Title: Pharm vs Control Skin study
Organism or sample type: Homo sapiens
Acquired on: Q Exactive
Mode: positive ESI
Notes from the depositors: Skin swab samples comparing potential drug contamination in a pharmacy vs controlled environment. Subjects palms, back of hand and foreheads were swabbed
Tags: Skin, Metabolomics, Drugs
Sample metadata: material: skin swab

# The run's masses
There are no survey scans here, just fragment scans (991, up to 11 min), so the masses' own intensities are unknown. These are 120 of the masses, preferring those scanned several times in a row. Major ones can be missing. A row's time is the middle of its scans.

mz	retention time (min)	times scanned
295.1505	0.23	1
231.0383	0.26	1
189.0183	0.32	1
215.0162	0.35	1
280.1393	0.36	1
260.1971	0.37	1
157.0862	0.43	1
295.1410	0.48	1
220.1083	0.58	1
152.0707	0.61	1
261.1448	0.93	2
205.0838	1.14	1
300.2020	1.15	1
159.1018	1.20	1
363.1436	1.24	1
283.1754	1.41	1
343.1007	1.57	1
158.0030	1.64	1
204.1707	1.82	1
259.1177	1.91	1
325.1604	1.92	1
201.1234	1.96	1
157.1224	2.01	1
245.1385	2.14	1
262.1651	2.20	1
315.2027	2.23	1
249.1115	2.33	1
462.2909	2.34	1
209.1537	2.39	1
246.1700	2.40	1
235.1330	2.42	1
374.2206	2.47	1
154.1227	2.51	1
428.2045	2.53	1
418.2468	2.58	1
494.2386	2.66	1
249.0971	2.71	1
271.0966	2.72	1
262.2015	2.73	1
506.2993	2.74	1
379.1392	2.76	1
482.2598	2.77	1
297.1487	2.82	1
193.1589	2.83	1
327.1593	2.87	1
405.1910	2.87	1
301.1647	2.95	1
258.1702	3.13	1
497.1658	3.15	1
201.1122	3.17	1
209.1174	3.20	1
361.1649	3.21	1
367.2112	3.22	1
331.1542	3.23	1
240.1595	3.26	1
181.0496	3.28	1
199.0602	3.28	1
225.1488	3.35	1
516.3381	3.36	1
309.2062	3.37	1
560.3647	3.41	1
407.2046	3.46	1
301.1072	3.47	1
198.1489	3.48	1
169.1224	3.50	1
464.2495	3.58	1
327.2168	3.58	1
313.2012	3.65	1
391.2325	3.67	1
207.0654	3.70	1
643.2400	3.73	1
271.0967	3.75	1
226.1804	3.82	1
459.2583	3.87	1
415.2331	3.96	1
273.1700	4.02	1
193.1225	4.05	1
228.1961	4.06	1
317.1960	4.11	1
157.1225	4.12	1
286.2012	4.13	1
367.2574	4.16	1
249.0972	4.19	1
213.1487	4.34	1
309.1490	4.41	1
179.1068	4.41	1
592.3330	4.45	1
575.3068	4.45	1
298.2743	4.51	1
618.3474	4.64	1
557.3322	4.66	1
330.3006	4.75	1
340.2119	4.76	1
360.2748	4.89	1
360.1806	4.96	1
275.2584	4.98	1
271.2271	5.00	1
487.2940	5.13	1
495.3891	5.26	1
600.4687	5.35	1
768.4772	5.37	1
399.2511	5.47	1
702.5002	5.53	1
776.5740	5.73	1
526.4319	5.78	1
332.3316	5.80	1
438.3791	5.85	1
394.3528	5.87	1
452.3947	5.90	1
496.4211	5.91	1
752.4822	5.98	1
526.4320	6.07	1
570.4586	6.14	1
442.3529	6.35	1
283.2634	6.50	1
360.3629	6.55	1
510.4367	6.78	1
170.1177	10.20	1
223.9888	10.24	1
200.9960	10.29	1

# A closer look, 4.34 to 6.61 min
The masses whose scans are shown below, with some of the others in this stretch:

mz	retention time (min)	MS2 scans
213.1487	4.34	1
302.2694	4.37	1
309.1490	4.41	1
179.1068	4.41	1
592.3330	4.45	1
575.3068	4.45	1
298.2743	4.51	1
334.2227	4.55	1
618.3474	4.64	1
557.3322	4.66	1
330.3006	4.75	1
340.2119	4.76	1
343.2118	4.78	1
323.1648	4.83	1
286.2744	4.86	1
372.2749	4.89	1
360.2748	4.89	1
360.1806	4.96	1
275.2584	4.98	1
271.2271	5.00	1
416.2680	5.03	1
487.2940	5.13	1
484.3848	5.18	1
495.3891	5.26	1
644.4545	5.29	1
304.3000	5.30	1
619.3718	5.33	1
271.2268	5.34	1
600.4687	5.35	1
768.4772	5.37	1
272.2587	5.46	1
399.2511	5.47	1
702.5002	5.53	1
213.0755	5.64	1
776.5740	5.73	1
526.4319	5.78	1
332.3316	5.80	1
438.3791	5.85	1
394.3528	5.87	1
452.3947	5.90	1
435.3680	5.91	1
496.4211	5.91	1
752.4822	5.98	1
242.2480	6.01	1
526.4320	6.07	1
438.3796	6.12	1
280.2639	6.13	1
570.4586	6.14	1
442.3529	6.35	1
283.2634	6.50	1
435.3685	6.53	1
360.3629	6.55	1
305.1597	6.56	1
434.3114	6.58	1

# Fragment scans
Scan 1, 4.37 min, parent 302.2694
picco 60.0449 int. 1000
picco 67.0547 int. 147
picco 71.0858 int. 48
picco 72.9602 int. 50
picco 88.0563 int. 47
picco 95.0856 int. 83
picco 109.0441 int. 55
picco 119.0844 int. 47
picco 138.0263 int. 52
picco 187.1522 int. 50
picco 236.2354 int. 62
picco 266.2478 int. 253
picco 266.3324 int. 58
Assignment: C17H36NO3+; most likely C17H35NO3 as [M+H]+. No structure assigned. (p = 0.95).
Peaks: 266.2478 C17H32NO+; 95.0856 C7H11+; 71.0858 C5H11+; 67.0547 C5H7+; 60.0449 C2H6NO+
Ranked candidates for C17H35NO3 [M+H]+: 8% 2-dodecyl-5-(hydroxymethyl)pyrrolidine-3,4-diol, CCCCCCCCCCCCC1NC(CO)C(O)C1O; 7% CCC(O)CCCCCCCCC1CCC(O)C(CO)N1 (in silico); 4% 2-(hydroxymethyl)-6-undecylpiperidine-3,4-diol, CCCCCCCCCCCC1CC(O)C(O)C(CO)N1; 81% something else

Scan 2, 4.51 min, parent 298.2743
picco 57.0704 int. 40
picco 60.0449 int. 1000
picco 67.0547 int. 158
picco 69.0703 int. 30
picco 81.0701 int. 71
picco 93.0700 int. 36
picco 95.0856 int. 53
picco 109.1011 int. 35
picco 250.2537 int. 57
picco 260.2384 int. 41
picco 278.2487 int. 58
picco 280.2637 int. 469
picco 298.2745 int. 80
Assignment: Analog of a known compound (CCCCCCCCCCCCCCCC(=O)NCC(C)O); mass difference -16.0313, -CH4. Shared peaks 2, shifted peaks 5. So [M+H]+ of C18H35NO2. The link is tentative.
Peaks: 298.2745 precursor; 280.2637 C18H34NO+; 109.1011 C8H13+; 95.0856 C7H11+; 93.0700 C7H9+; 81.0701 C6H9+; 69.0703 C5H9+; 67.0547 C5H7+; 60.0449 C2H6NO+

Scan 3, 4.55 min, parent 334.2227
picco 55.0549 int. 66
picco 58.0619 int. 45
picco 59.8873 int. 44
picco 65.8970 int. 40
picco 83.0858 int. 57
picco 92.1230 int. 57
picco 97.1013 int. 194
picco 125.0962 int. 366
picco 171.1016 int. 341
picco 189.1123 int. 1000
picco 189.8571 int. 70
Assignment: Ion formula C16H32NO6+; adduct and structure open. Another ion of the same compound would help confirm this. (p = 0.94).
Peaks: 189.1123 C9H17O4+; 171.1016 C9H15O3+; 125.0962 C8H13O+; 97.1013 C7H13+; 83.0858 C6H11+; 55.0549 C4H7+

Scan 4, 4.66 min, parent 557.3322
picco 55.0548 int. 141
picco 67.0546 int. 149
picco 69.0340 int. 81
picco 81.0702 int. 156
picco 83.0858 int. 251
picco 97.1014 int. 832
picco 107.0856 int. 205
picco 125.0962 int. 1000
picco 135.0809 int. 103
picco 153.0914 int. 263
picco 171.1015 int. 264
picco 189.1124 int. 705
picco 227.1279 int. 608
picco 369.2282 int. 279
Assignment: Ion formula C29H49O10+; adduct and structure open. (p = 0.91).
Peaks: 369.2282 C20H33O6+; 227.1279 C12H19O4+; 189.1124 C9H17O4+; 171.1015 C9H15O3+; 153.0914 C9H13O2+; 135.0809 C9H11O+; 125.0962 C8H13O+; 107.0856 C8H11+; 97.1014 C7H13+; 83.0858 C6H11+; 81.0702 C6H9+; 69.0340 C4H5O+; 67.0546 C5H7+; 55.0548 C4H7+

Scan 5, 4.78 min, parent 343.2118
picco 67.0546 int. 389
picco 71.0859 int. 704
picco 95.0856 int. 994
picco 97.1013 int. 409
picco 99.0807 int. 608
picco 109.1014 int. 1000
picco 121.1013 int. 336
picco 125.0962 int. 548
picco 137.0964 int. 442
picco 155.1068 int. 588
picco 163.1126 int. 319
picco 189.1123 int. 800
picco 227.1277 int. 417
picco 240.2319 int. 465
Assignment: Ion formula C18H31O6+; adduct and structure open. (p = 0.96).
Peaks: 227.1277 C12H19O4+; 189.1123 C9H17O4+; 163.1126 C11H15O+; 155.1068 C9H15O2+; 137.0964 C9H13O+; 125.0962 C8H13O+; 121.1013 C9H13+; 109.1014 C8H13+; 99.0807 C6H11O+; 97.1013 C7H13+; 95.0856 C7H11+; 71.0859 C5H11+; 67.0546 C5H7+

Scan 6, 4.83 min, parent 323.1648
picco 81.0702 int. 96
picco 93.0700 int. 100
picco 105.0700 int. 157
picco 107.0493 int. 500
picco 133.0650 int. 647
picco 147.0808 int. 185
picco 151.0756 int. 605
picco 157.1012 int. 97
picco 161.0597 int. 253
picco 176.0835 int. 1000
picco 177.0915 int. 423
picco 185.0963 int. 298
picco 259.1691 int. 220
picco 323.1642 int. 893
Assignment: Level 4: C21H23O3+.
Peaks: 323.1642 precursor; 185.0963 C13H13O+; 177.0915 C11H13O2+; 176.0835 C11H12O2+•; 161.0597 C10H9O2+; 157.1012 C12H13+; 151.0756 C9H11O2+; 147.0808 C10H11O+; 133.0650 C9H9O+; 107.0493 C7H7O+; 105.0700 C8H9+; 93.0700 C7H9+; 81.0702 C6H9+

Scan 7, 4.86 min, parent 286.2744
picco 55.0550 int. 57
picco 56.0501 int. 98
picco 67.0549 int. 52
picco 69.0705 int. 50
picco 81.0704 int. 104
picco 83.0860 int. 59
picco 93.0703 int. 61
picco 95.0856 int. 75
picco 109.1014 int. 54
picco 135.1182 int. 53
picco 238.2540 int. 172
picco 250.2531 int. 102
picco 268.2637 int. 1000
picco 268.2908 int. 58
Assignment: C17H36NO2+; most likely C17H35NO2 as [M+H]+. No structure assigned. (p = 0.97). Class: Organooxygen compounds.
Peaks: 268.2637 C17H34NO+; 250.2531 C17H32N+; 238.2540 C16H32N+; 109.1014 C8H13+; 95.0856 C7H11+; 93.0703 C7H9+; 83.0860 C6H11+; 81.0704 C6H9+; 69.0705 C5H9+; 67.0549 C5H7+; 56.0501 C3H6N+; 55.0550 C4H7+

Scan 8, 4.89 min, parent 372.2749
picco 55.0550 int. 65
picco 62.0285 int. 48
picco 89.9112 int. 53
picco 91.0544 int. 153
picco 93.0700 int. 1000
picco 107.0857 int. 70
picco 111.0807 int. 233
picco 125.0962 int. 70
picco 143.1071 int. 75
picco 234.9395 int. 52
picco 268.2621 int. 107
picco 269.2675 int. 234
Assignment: C20H38NO5+; most likely C20H34O5 as [M+NH4]+. No structure assigned. (p = 0.92).
Peaks: 143.1071 C8H15O2+; 125.0962 C8H13O+; 111.0807 C7H11O+; 107.0857 C8H11+; 93.0700 C7H9+; 91.0544 C7H7+; 55.0550 C4H7+

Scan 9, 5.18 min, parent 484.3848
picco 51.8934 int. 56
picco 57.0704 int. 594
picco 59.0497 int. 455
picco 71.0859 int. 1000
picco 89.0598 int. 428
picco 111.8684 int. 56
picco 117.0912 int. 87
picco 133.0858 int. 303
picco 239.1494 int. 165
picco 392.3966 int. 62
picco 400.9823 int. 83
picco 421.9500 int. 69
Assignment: C24H54NO8+; most likely C24H50O8 as [M+NH4]+. No structure assigned. (p = 0.96). Class: Organooxygen compounds.
Peaks: 239.1494 C10H23O6+; 133.0858 C6H13O3+; 117.0912 C6H13O2+; 89.0598 C4H9O2+; 71.0859 C5H11+; 59.0497 C3H7O+; 57.0704 C4H9+
Ranked candidates for C24H50O8 [M+NH4]+: 13% CCCCCCCCOCC(C)OCC(C)OCCOCCOCCOCCOCCO (in silico); 3% CCCCC(CC)COCC(C)OCC(C)OCCOCCOCCOCCOCCO (in silico); 84% something else

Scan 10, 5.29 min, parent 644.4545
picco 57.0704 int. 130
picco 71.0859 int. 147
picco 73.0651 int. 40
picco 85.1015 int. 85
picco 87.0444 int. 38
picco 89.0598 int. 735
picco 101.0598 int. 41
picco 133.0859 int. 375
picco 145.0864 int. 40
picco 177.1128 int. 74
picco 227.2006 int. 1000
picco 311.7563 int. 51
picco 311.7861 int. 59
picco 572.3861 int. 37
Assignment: By mass alone: 133.0859 C6H13O3+, 89.0598 C4H9O2+, 85.1015 C6H13+, 71.0859 C5H11+, 57.0704 C4H9+. Commonly read as 133.0859 (polyethylene glycol unit), 89.0598 (polyethylene glycol unit), though other structures fit.

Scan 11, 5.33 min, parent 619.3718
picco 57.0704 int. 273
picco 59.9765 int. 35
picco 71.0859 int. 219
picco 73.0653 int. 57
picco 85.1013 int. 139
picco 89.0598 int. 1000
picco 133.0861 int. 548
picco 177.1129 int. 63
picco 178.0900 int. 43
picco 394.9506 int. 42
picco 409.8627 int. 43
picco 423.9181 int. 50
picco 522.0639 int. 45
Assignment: [M+H]+ of C28H58O12S; a weak lead is CCCCCCCCCCCCOCCOCCOCCOCCOCCOCCOCCOCCOS(=O)(=O)O or something close to it. (p = 0.56).
Peaks: 177.1129 C8H17O4+; 133.0861 C6H13O3+; 89.0598 C4H9O2+; 85.1013 C6H13+; 73.0653 C4H9O+; 71.0859 C5H11+; 57.0704 C4H9+

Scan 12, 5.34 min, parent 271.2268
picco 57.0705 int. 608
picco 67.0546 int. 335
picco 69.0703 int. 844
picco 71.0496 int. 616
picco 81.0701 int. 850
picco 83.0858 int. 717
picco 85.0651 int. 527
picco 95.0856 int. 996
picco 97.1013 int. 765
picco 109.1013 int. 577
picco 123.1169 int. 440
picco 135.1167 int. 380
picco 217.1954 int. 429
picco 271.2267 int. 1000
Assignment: Ion formula C16H31O3+; adduct and structure open. (p = 1.00). Class: Fatty Acyls.
Peaks: 271.2267 precursor; 217.1954 C16H25+; 135.1167 C10H15+; 123.1169 C9H15+; 109.1013 C8H13+; 97.1013 C7H13+; 95.0856 C7H11+; 85.0651 C5H9O+; 83.0858 C6H11+; 81.0701 C6H9+; 71.0496 C4H7O+; 69.0703 C5H9+; 67.0546 C5H7+; 57.0705 C4H9+

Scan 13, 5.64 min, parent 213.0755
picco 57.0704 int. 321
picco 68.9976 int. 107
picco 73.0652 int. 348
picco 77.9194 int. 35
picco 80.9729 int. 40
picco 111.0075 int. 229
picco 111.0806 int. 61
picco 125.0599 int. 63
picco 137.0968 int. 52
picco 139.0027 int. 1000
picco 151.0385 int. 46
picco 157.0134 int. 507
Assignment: C10H13O5+; most likely C10H12O5 as [M+H]+. No structure assigned. (p = 0.75).
Peaks: 157.0134 C6H5O5+; 151.0385 C8H7O3+; 125.0599 C7H9O2+; 111.0806 C7H11O+; 111.0075 C5H3O3+; 73.0652 C4H9O+; 68.9976 C3HO2+; 57.0704 C4H9+
Ranked candidates for C10H12O5 [M+H]+: 8% butyl 2-(2,5-dioxofuran-3-yl)acetate, CCCCOC(=O)CC1=CC(=O)OC1=O; 4% 5-butoxycarbonylfuran-2-carboxylic acid, CCCCOC(=O)c1ccc(C(=O)O)o1; 4% CC(C)COC(=O)C=C1C=C(O)C(=O)O1; 84% something else

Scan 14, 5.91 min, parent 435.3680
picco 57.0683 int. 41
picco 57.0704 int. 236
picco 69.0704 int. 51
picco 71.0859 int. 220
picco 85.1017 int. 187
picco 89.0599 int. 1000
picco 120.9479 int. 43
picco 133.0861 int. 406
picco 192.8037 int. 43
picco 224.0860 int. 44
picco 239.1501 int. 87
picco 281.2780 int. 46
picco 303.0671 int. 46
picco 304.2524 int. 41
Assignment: [M+H]+ of C24H50O6; a weak lead is CCCCCCCCCCCCCCOCCOCCOCCOCCOCCO or something close to it. (p = 0.51). Class: Organooxygen compounds.
Peaks: 239.1501 C10H23O6+; 85.1017 C6H13+; 71.0859 C5H11+; 69.0704 C5H9+; 57.0704 C4H9+
Ranked candidates for C24H50O6 [M+H]+: 29% CCCCCCCCCCCCCCOCCOCCOCCOCCOCCO; 71% something else

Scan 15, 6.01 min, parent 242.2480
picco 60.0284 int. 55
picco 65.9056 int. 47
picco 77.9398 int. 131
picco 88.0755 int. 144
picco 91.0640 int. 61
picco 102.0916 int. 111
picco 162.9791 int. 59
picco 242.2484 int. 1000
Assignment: Tentative composition C15H32NO+.

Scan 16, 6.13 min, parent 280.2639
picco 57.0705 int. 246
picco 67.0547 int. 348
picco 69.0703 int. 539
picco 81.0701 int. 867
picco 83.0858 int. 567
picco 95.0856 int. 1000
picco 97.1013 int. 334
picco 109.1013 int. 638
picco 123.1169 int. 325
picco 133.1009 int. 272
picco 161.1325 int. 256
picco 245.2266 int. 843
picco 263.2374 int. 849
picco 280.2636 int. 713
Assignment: A weak lead: FA 18:2 amide, C18H33NO, [M+H]+. (p = 0.66).
Peaks: 280.2636 precursor; 263.2374 C18H31O+; 245.2266 C18H29+; 133.1009 C10H13+; 123.1169 C9H15+; 109.1013 C8H13+; 97.1013 C7H13+; 95.0856 C7H11+; 83.0858 C6H11+; 81.0701 C6H9+; 69.0703 C5H9+; 67.0547 C5H7+; 57.0705 C4H9+

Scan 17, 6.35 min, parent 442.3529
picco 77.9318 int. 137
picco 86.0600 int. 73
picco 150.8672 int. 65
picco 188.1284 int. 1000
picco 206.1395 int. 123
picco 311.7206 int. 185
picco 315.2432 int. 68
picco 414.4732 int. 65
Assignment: Tentative composition C25H48NO5+. (p = 0.74).
Peaks: 206.1395 C9H20NO4+; 188.1284 C9H18NO3+; 86.0600 C4H8NO+

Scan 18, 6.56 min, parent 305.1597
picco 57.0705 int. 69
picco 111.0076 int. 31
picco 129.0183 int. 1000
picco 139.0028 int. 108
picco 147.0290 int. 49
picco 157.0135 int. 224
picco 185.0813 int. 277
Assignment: [M+H]+ of C14H24O7; a weak lead is 5-butoxy-3-butoxycarbonyl-3-hydroxy-5-oxopentanoic acid, CCCCOC(=O)CC(O)(CC(=O)O)C(=O)OCCCC or something close to it. (p = 0.52). Class: Carboxylic acids and derivatives.
Peaks: 185.0813 C9H13O4+; 157.0135 C6H5O5+; 147.0290 C5H7O5+; 129.0183 C5H5O4+; 57.0705 C4H9+
Ranked candidates for C14H24O7 [M+H]+: 19% 5-butoxy-3-butoxycarbonyl-3-hydroxy-5-oxopentanoic acid, CCCCOC(=O)CC(O)(CC(=O)O)C(=O)OCCCC; 19% 1,3-Dibutyl citrate, CCCCOC(=O)CC(O)(CC(=O)OCCCC)C(=O)O; 3% CCCCOC(=O)CC(O)(CC(=O)OCC)C(=O)OCC; 59% something else

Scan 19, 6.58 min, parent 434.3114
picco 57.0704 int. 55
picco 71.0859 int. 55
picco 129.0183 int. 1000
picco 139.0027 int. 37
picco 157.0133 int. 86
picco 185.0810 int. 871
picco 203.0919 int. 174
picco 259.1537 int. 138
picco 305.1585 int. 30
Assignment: C22H44NO7+; most likely C22H40O7 as [M+NH4]+. No structure assigned. (p = 1.00). Class: Carboxylic acids and derivatives.
Peaks: 259.1537 C13H23O5+; 203.0919 C9H15O5+; 185.0810 C9H13O4+; 157.0133 C6H5O5+; 129.0183 C5H5O4+; 71.0859 C5H11+; 57.0704 C4H9+
Ranked candidates for C22H40O7 [M+NH4]+: 13% CCCCCCCCOC(=O)CC(O)(CC(=O)OCCCC)C(=O)OCCCC; 6% CCCCOC(=O)CC(O)(CC(=O)OCCCC)C(=O)OCC(CC)CCCC; 5% CCCCOC(=O)CC(O)(CC(=O)OCC(CC)CCCC)C(=O)OCCCC; 76% something else

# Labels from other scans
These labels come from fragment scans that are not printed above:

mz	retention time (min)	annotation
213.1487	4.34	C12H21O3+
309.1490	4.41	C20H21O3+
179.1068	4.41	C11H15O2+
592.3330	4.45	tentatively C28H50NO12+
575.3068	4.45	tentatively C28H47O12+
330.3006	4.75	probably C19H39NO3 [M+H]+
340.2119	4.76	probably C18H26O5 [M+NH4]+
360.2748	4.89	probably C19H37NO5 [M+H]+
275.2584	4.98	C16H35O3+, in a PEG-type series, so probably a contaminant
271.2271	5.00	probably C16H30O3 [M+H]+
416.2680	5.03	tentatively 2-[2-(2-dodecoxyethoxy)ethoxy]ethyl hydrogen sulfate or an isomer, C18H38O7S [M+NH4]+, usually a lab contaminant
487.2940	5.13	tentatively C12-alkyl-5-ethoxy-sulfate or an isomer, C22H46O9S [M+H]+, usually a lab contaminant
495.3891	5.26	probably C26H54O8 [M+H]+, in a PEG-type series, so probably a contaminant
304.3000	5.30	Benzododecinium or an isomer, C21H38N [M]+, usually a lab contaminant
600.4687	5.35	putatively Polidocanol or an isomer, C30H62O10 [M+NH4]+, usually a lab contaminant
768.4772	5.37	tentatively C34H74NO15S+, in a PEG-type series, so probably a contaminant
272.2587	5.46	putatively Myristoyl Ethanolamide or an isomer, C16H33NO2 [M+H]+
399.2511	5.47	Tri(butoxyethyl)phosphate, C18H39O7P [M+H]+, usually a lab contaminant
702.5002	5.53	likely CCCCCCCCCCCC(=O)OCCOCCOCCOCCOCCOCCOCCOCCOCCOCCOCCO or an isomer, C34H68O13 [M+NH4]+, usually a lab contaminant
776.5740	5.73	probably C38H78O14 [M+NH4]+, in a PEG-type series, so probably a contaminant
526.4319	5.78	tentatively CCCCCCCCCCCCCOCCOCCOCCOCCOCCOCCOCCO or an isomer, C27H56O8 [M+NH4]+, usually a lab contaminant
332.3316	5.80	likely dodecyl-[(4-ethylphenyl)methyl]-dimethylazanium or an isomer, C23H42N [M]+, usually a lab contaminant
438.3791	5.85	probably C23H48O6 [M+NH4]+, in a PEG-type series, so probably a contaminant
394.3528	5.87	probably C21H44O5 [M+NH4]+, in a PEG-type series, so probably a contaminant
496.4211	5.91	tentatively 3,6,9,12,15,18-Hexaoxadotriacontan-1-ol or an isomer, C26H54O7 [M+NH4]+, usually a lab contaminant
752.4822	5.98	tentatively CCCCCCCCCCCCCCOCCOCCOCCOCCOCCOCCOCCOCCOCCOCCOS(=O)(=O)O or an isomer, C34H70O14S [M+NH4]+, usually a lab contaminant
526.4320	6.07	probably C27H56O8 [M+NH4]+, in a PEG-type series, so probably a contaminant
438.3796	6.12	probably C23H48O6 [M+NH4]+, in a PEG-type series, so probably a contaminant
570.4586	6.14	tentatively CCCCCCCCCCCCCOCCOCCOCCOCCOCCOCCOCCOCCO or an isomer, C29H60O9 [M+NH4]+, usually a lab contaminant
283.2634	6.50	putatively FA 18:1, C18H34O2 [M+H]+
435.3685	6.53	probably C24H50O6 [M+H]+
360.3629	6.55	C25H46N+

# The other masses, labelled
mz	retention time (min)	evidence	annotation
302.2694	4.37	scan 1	probably C17H35NO3 [M+H]+
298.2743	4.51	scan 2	probably C18H35NO2 [M+H]+
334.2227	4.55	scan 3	probably C16H32NO6+
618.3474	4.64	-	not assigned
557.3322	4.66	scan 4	C29H49O10+
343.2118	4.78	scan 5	C18H31O6+
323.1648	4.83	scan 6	C21H23O3+
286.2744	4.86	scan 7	probably C17H35NO2 [M+H]+
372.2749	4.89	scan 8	probably C20H34O5 [M+NH4]+
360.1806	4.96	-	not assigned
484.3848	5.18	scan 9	probably C24H50O8 [M+NH4]+
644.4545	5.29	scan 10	not assigned
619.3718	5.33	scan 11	tentatively CCCCCCCCCCCCOCCOCCOCCOCCOCCOCCOCCOCCOS(=O)(=O)O or an isomer, C28H58O12S [M+H]+, usually a lab contaminant
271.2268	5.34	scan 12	C16H31O3+
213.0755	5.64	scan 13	probably C10H12O5 [M+H]+
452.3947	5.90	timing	probably [M+NH4]+ of the molecule that gives 435.3680 (tentatively CCCCCCCCCCCCCCOCCOCCOCCOCCOCCO or an isomer), usually a lab contaminant
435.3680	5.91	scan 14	tentatively CCCCCCCCCCCCCCOCCOCCOCCOCCOCCO or an isomer, C24H50O6 [M+H]+, usually a lab contaminant
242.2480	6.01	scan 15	tentatively C15H32NO+
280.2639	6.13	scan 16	tentatively FA 18:2 amide, C18H33NO [M+H]+
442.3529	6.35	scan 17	tentatively C25H48NO5+
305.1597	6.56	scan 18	tentatively 5-butoxy-3-butoxycarbonyl-3-hydroxy-5-oxopentanoic acid or an isomer, C14H24O7 [M+H]+
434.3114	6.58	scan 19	probably C22H40O7 [M+NH4]+

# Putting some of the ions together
- At 5.91 min, 2 masses probably come from one molecule, tentatively CCCCCCCCCCCCCCOCCOCCOCCOCCOCCO or an isomer (C24H50O6), usually a lab contaminant: 435.3680 [M+H]+ and 452.3947 [M+NH4]+.